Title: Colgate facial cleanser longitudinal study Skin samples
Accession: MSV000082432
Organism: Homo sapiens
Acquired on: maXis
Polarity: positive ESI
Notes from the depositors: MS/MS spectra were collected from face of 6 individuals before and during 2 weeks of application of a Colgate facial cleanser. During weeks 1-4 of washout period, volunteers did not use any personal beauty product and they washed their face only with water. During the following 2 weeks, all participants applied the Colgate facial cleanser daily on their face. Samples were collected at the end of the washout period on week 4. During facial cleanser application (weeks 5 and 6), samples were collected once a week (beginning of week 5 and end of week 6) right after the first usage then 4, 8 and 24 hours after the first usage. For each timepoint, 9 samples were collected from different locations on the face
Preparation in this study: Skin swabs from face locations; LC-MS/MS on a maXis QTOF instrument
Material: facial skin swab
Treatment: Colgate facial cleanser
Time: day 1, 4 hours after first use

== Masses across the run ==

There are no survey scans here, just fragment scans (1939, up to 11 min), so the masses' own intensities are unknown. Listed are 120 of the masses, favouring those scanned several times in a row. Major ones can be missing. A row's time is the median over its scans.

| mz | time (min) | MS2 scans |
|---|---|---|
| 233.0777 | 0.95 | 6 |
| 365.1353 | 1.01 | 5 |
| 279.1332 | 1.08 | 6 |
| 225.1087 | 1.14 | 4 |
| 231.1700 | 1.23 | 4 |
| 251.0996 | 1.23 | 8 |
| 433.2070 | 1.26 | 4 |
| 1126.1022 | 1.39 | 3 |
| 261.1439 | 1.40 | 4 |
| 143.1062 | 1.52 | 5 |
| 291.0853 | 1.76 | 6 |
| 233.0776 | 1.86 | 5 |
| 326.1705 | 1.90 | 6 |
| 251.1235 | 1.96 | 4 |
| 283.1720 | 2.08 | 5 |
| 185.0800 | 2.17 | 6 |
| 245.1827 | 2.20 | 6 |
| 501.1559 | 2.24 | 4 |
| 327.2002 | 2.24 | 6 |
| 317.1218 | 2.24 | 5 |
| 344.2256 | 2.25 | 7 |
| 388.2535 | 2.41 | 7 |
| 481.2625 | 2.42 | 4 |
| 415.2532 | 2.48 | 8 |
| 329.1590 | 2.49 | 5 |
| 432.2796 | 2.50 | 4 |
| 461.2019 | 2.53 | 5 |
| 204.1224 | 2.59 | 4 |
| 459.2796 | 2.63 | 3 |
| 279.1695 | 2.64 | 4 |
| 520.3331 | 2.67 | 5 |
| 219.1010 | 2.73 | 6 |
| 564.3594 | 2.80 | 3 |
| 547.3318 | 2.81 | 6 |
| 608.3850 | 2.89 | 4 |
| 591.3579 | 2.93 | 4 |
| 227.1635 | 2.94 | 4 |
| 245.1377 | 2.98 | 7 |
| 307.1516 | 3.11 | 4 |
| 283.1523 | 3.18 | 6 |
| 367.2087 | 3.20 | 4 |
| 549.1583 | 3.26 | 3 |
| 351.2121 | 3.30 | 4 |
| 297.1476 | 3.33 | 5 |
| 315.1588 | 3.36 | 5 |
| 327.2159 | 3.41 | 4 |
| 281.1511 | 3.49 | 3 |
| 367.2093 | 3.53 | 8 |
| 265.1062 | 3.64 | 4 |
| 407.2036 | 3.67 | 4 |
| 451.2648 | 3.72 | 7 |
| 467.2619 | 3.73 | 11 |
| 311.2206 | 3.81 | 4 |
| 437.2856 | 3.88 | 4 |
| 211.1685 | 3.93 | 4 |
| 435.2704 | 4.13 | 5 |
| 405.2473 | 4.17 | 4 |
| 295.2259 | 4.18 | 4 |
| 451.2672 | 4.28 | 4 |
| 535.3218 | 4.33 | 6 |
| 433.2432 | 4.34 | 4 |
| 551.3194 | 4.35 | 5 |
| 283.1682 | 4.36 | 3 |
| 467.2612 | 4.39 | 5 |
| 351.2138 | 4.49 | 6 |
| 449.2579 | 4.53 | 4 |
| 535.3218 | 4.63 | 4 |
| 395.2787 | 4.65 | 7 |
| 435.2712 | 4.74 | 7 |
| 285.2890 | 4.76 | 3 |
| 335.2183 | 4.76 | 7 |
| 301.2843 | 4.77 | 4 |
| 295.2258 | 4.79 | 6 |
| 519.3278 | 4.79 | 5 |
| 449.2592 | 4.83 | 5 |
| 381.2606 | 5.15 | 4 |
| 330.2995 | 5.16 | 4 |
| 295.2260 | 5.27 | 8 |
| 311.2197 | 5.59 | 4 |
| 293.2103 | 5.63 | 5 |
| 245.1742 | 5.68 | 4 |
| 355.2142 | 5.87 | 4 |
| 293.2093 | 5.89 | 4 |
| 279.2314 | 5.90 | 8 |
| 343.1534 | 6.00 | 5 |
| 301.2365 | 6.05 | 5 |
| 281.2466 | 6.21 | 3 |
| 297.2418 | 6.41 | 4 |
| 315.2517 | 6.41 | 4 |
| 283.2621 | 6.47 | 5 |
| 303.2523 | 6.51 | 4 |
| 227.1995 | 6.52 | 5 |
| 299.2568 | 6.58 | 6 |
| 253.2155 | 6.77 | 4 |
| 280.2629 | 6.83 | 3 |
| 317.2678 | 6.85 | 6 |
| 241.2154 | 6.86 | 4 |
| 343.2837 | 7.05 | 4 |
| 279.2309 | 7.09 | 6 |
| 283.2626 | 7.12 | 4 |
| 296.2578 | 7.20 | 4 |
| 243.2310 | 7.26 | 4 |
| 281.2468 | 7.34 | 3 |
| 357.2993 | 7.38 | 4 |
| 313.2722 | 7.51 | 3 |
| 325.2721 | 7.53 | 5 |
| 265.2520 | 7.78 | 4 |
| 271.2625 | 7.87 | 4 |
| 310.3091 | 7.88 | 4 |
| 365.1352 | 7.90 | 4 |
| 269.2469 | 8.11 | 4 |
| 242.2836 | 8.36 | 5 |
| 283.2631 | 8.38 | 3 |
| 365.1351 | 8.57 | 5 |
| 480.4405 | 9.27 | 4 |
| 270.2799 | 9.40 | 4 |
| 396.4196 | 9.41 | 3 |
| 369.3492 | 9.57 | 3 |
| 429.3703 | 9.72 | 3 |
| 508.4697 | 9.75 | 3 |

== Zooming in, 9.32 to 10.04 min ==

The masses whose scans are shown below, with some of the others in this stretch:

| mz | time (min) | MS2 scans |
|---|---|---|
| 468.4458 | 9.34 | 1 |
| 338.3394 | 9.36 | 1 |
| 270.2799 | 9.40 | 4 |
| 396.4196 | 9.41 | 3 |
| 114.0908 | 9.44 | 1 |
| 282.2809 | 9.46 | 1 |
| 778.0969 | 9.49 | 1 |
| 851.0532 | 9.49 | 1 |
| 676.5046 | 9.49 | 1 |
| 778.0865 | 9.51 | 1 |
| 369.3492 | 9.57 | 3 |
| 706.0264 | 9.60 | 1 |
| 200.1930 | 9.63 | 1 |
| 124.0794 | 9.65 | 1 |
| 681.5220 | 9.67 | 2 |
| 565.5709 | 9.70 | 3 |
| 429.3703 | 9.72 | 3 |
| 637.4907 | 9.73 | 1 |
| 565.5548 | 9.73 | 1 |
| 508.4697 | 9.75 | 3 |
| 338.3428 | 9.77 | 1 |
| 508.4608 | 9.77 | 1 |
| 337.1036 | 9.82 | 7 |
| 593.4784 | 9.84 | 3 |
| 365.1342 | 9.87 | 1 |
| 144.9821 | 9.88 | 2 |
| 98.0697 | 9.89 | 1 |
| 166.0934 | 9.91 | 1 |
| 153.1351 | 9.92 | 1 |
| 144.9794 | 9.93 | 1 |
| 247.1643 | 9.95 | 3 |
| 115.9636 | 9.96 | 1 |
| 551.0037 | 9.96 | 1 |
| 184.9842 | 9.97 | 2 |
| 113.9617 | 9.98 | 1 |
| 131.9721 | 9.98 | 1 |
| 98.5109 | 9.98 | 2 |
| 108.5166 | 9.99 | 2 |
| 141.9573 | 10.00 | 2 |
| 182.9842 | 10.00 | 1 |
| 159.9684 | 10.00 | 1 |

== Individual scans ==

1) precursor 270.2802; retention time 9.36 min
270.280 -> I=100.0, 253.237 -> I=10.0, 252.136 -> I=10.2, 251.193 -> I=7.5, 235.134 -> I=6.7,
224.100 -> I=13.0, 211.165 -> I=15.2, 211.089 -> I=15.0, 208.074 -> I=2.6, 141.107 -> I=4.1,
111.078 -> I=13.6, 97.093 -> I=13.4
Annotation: Best ion formula, uncertain: C17H36NO+. This scan alone may not settle the call.

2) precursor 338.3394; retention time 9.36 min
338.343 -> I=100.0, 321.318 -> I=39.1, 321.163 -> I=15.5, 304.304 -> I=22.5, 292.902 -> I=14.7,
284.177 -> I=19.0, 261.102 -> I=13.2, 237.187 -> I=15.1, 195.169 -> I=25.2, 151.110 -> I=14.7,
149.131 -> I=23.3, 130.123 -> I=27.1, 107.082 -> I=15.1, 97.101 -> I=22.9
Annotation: Best ion formula, uncertain: C22H44NO+. This scan alone may not settle the call.

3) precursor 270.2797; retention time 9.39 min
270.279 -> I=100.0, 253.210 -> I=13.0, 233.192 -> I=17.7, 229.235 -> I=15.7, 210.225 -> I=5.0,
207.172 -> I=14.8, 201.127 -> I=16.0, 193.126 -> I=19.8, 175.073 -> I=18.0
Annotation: Best ion formula, uncertain: C17H36NO+. This scan alone may not settle the call. Much of the strong signal is not assigned to this ion.

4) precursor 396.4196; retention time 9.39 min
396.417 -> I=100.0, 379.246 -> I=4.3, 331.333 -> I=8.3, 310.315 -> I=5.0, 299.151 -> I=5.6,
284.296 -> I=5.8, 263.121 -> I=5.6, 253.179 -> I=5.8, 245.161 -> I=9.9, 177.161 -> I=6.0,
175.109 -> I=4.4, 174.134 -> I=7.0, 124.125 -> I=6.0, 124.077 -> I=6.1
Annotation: Best ion formula, uncertain: C26H54NO+. This scan alone may not settle the call.

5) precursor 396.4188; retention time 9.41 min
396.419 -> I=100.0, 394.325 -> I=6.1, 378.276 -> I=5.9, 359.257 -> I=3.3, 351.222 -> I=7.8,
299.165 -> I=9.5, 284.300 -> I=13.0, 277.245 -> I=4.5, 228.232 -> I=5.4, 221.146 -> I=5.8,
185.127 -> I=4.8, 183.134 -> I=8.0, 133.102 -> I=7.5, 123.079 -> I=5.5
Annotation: Best ion formula, uncertain: C26H54NO+. This scan alone may not settle the call.

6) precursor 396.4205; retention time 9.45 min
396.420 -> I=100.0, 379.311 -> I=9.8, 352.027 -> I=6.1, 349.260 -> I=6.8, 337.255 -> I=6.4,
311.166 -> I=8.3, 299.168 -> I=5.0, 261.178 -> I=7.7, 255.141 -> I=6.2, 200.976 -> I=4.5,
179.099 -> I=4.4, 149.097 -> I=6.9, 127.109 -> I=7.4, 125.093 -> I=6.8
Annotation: Best ion formula, uncertain: C26H54NO+. This scan alone may not settle the call.

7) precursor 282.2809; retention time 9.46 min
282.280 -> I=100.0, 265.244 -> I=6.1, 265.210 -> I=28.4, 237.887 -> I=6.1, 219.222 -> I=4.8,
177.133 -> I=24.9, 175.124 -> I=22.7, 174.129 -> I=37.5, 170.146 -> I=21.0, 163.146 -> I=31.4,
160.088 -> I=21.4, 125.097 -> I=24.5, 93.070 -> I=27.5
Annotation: Best ion formula, uncertain: C18H36NO+. This scan alone may not settle the call. Much of the strong signal is not assigned to this ion.

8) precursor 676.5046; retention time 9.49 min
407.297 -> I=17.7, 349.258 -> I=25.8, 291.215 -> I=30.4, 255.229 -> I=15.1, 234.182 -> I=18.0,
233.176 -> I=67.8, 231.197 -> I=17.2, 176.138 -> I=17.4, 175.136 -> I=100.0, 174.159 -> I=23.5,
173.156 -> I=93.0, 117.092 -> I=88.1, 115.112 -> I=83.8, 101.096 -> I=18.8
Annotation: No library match. No formula scored well. Small ions: 117.092 C6H13O2+.

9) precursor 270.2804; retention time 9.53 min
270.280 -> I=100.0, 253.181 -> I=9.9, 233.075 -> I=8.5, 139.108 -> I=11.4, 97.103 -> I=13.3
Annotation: Best ion formula, uncertain: C17H36NO+. This scan alone may not settle the call.

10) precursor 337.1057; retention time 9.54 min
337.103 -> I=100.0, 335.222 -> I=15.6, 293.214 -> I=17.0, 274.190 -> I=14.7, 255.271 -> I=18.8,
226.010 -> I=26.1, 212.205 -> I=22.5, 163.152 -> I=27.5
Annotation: Best ion formula, uncertain: C18H18NaO5+. This scan alone may not settle the call. Much of the strong signal is not assigned to this ion.

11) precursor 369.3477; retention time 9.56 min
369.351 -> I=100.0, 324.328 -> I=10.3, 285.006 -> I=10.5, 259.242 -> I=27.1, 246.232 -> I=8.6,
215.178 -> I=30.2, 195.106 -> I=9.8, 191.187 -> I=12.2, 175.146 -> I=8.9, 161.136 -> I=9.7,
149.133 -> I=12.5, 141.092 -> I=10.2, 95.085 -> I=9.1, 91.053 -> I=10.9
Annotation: Composition C27H45+; not identified further. This scan alone may not settle the call.

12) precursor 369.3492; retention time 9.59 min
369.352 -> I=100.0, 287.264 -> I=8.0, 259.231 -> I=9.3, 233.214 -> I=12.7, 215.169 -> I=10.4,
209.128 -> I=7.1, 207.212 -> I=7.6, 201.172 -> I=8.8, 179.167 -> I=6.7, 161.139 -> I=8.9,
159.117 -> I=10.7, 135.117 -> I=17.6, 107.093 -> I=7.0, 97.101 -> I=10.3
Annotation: Composition C27H45+; not identified further. This scan alone may not settle the call.

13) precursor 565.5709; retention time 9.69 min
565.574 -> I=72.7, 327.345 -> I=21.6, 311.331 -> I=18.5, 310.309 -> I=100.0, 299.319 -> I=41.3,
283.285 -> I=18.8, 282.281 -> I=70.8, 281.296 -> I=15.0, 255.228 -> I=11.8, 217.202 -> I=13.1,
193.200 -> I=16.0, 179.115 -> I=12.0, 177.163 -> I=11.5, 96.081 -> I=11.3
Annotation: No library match. No formula scored well. Small ions: 96.081 C6H10N+.

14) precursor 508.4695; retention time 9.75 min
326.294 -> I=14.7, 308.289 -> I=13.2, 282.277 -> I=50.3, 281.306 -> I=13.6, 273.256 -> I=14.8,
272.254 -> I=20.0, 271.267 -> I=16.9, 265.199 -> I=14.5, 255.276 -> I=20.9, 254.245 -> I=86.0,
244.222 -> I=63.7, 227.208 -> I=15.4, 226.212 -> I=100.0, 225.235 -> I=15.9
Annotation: Best ion formula, uncertain: C32H62NO3+. This scan alone may not settle the call. Much of the strong signal is not assigned to this ion.

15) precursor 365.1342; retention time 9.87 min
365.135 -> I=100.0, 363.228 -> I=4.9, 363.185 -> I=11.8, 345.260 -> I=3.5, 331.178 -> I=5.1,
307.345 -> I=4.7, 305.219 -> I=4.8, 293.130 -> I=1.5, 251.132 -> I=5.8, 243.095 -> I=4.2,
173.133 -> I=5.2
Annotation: Best ion formula, uncertain: C20H22NaO5+. This ion alone may not settle the call.

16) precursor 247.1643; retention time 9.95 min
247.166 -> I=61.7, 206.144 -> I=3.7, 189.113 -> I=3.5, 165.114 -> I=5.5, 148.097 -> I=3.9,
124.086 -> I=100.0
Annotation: Best ion formula, uncertain: C12H19N6+. Confidence 0.74.

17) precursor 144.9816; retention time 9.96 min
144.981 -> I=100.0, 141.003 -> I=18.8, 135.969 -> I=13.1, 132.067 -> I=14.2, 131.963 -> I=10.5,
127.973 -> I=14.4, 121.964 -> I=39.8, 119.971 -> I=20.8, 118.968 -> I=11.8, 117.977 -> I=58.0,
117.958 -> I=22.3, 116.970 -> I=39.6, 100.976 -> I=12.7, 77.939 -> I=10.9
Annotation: Likely inorganic or metal-containing ion. Confidence 0.80.

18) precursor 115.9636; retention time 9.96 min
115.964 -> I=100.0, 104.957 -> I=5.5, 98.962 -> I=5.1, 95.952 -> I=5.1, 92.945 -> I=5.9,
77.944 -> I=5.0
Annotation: Likely inorganic or metal-containing ion. This scan alone may not settle the call. Confidence 0.76.

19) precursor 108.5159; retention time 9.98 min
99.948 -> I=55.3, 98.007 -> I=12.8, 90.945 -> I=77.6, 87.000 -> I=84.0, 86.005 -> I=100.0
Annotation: Likely inorganic or metal-containing ion. This scan alone may not settle the call. Confidence 0.77.

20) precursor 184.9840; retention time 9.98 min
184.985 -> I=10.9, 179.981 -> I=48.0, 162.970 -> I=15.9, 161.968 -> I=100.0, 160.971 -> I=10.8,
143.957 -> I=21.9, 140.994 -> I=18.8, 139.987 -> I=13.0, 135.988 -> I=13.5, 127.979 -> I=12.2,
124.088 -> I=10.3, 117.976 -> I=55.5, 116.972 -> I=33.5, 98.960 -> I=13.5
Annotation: Likely inorganic or metal-containing ion. Confidence 0.80.

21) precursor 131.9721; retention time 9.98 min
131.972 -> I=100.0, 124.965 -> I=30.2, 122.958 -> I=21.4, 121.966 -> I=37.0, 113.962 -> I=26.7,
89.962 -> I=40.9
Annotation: Likely inorganic or metal-containing ion. This scan alone may not settle the call. Confidence 0.60.

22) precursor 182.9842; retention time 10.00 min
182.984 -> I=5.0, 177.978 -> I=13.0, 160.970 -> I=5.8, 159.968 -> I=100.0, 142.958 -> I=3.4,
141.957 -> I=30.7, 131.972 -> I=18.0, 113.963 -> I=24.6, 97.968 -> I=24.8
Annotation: Likely inorganic or metal-containing ion. Confidence 0.80.

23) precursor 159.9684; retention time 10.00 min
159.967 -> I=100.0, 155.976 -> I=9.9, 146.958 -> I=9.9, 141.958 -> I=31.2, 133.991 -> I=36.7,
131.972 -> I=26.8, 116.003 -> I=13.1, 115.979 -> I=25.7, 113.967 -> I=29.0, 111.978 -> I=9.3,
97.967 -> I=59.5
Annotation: Likely inorganic or metal-containing ion. Confidence 0.80.

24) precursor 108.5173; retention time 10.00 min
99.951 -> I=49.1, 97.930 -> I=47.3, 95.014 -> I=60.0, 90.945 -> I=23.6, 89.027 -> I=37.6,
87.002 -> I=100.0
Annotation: Likely inorganic or metal-containing ion. This scan alone may not settle the call. Confidence 0.77.

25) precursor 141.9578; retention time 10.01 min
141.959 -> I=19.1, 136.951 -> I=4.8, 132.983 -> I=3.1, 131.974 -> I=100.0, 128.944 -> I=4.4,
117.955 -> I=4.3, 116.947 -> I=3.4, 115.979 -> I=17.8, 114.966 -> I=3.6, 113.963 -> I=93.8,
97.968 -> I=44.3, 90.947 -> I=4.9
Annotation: Likely inorganic or metal-containing ion. Confidence 0.80.

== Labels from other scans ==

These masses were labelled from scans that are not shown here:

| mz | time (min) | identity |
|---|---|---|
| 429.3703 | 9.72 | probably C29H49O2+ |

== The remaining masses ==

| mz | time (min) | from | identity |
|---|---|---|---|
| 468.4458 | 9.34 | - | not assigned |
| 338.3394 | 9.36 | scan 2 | tentatively C22H44NO+ |
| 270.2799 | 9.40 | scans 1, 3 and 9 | tentatively C17H36NO+ |
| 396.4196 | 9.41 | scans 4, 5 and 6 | tentatively C26H54NO+ |
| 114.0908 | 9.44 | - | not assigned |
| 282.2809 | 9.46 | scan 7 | tentatively C18H36NO+ (the spectrum may be mixed) |
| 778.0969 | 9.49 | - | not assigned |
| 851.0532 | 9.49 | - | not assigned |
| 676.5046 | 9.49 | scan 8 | not assigned |
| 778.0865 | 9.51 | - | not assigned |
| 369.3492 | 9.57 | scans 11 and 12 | probably C27H45+ |
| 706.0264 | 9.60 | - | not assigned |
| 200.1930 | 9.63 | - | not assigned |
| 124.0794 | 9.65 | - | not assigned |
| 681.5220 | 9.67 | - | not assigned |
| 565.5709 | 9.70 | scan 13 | not assigned |
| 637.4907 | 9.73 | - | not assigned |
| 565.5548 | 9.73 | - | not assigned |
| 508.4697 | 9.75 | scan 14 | tentatively C32H62NO3+ (the spectrum may be mixed) |
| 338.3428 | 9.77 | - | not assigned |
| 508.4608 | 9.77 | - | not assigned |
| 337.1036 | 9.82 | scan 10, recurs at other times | tentatively C18H18NaO5+ (the spectrum may be mixed) (perhaps background, or a peak's tail) |
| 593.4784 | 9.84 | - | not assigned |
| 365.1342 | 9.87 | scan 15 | tentatively C20H22NaO5+ |
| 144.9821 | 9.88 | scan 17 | probably an inorganic or metal-containing ion |
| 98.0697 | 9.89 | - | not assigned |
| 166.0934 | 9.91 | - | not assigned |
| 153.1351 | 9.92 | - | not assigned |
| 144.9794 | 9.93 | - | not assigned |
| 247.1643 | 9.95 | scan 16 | tentatively C12H19N6+ |
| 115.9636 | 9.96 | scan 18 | probably an inorganic or metal-containing ion |
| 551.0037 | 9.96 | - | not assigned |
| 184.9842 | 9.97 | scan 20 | probably an inorganic or metal-containing ion |
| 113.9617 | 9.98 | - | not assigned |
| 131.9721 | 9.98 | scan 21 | probably an inorganic or metal-containing ion |
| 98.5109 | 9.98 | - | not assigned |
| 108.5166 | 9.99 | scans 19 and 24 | probably an inorganic or metal-containing ion |
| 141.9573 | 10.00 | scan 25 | probably an inorganic or metal-containing ion |
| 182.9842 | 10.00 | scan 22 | probably an inorganic or metal-containing ion |
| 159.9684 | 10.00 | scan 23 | probably an inorganic or metal-containing ion |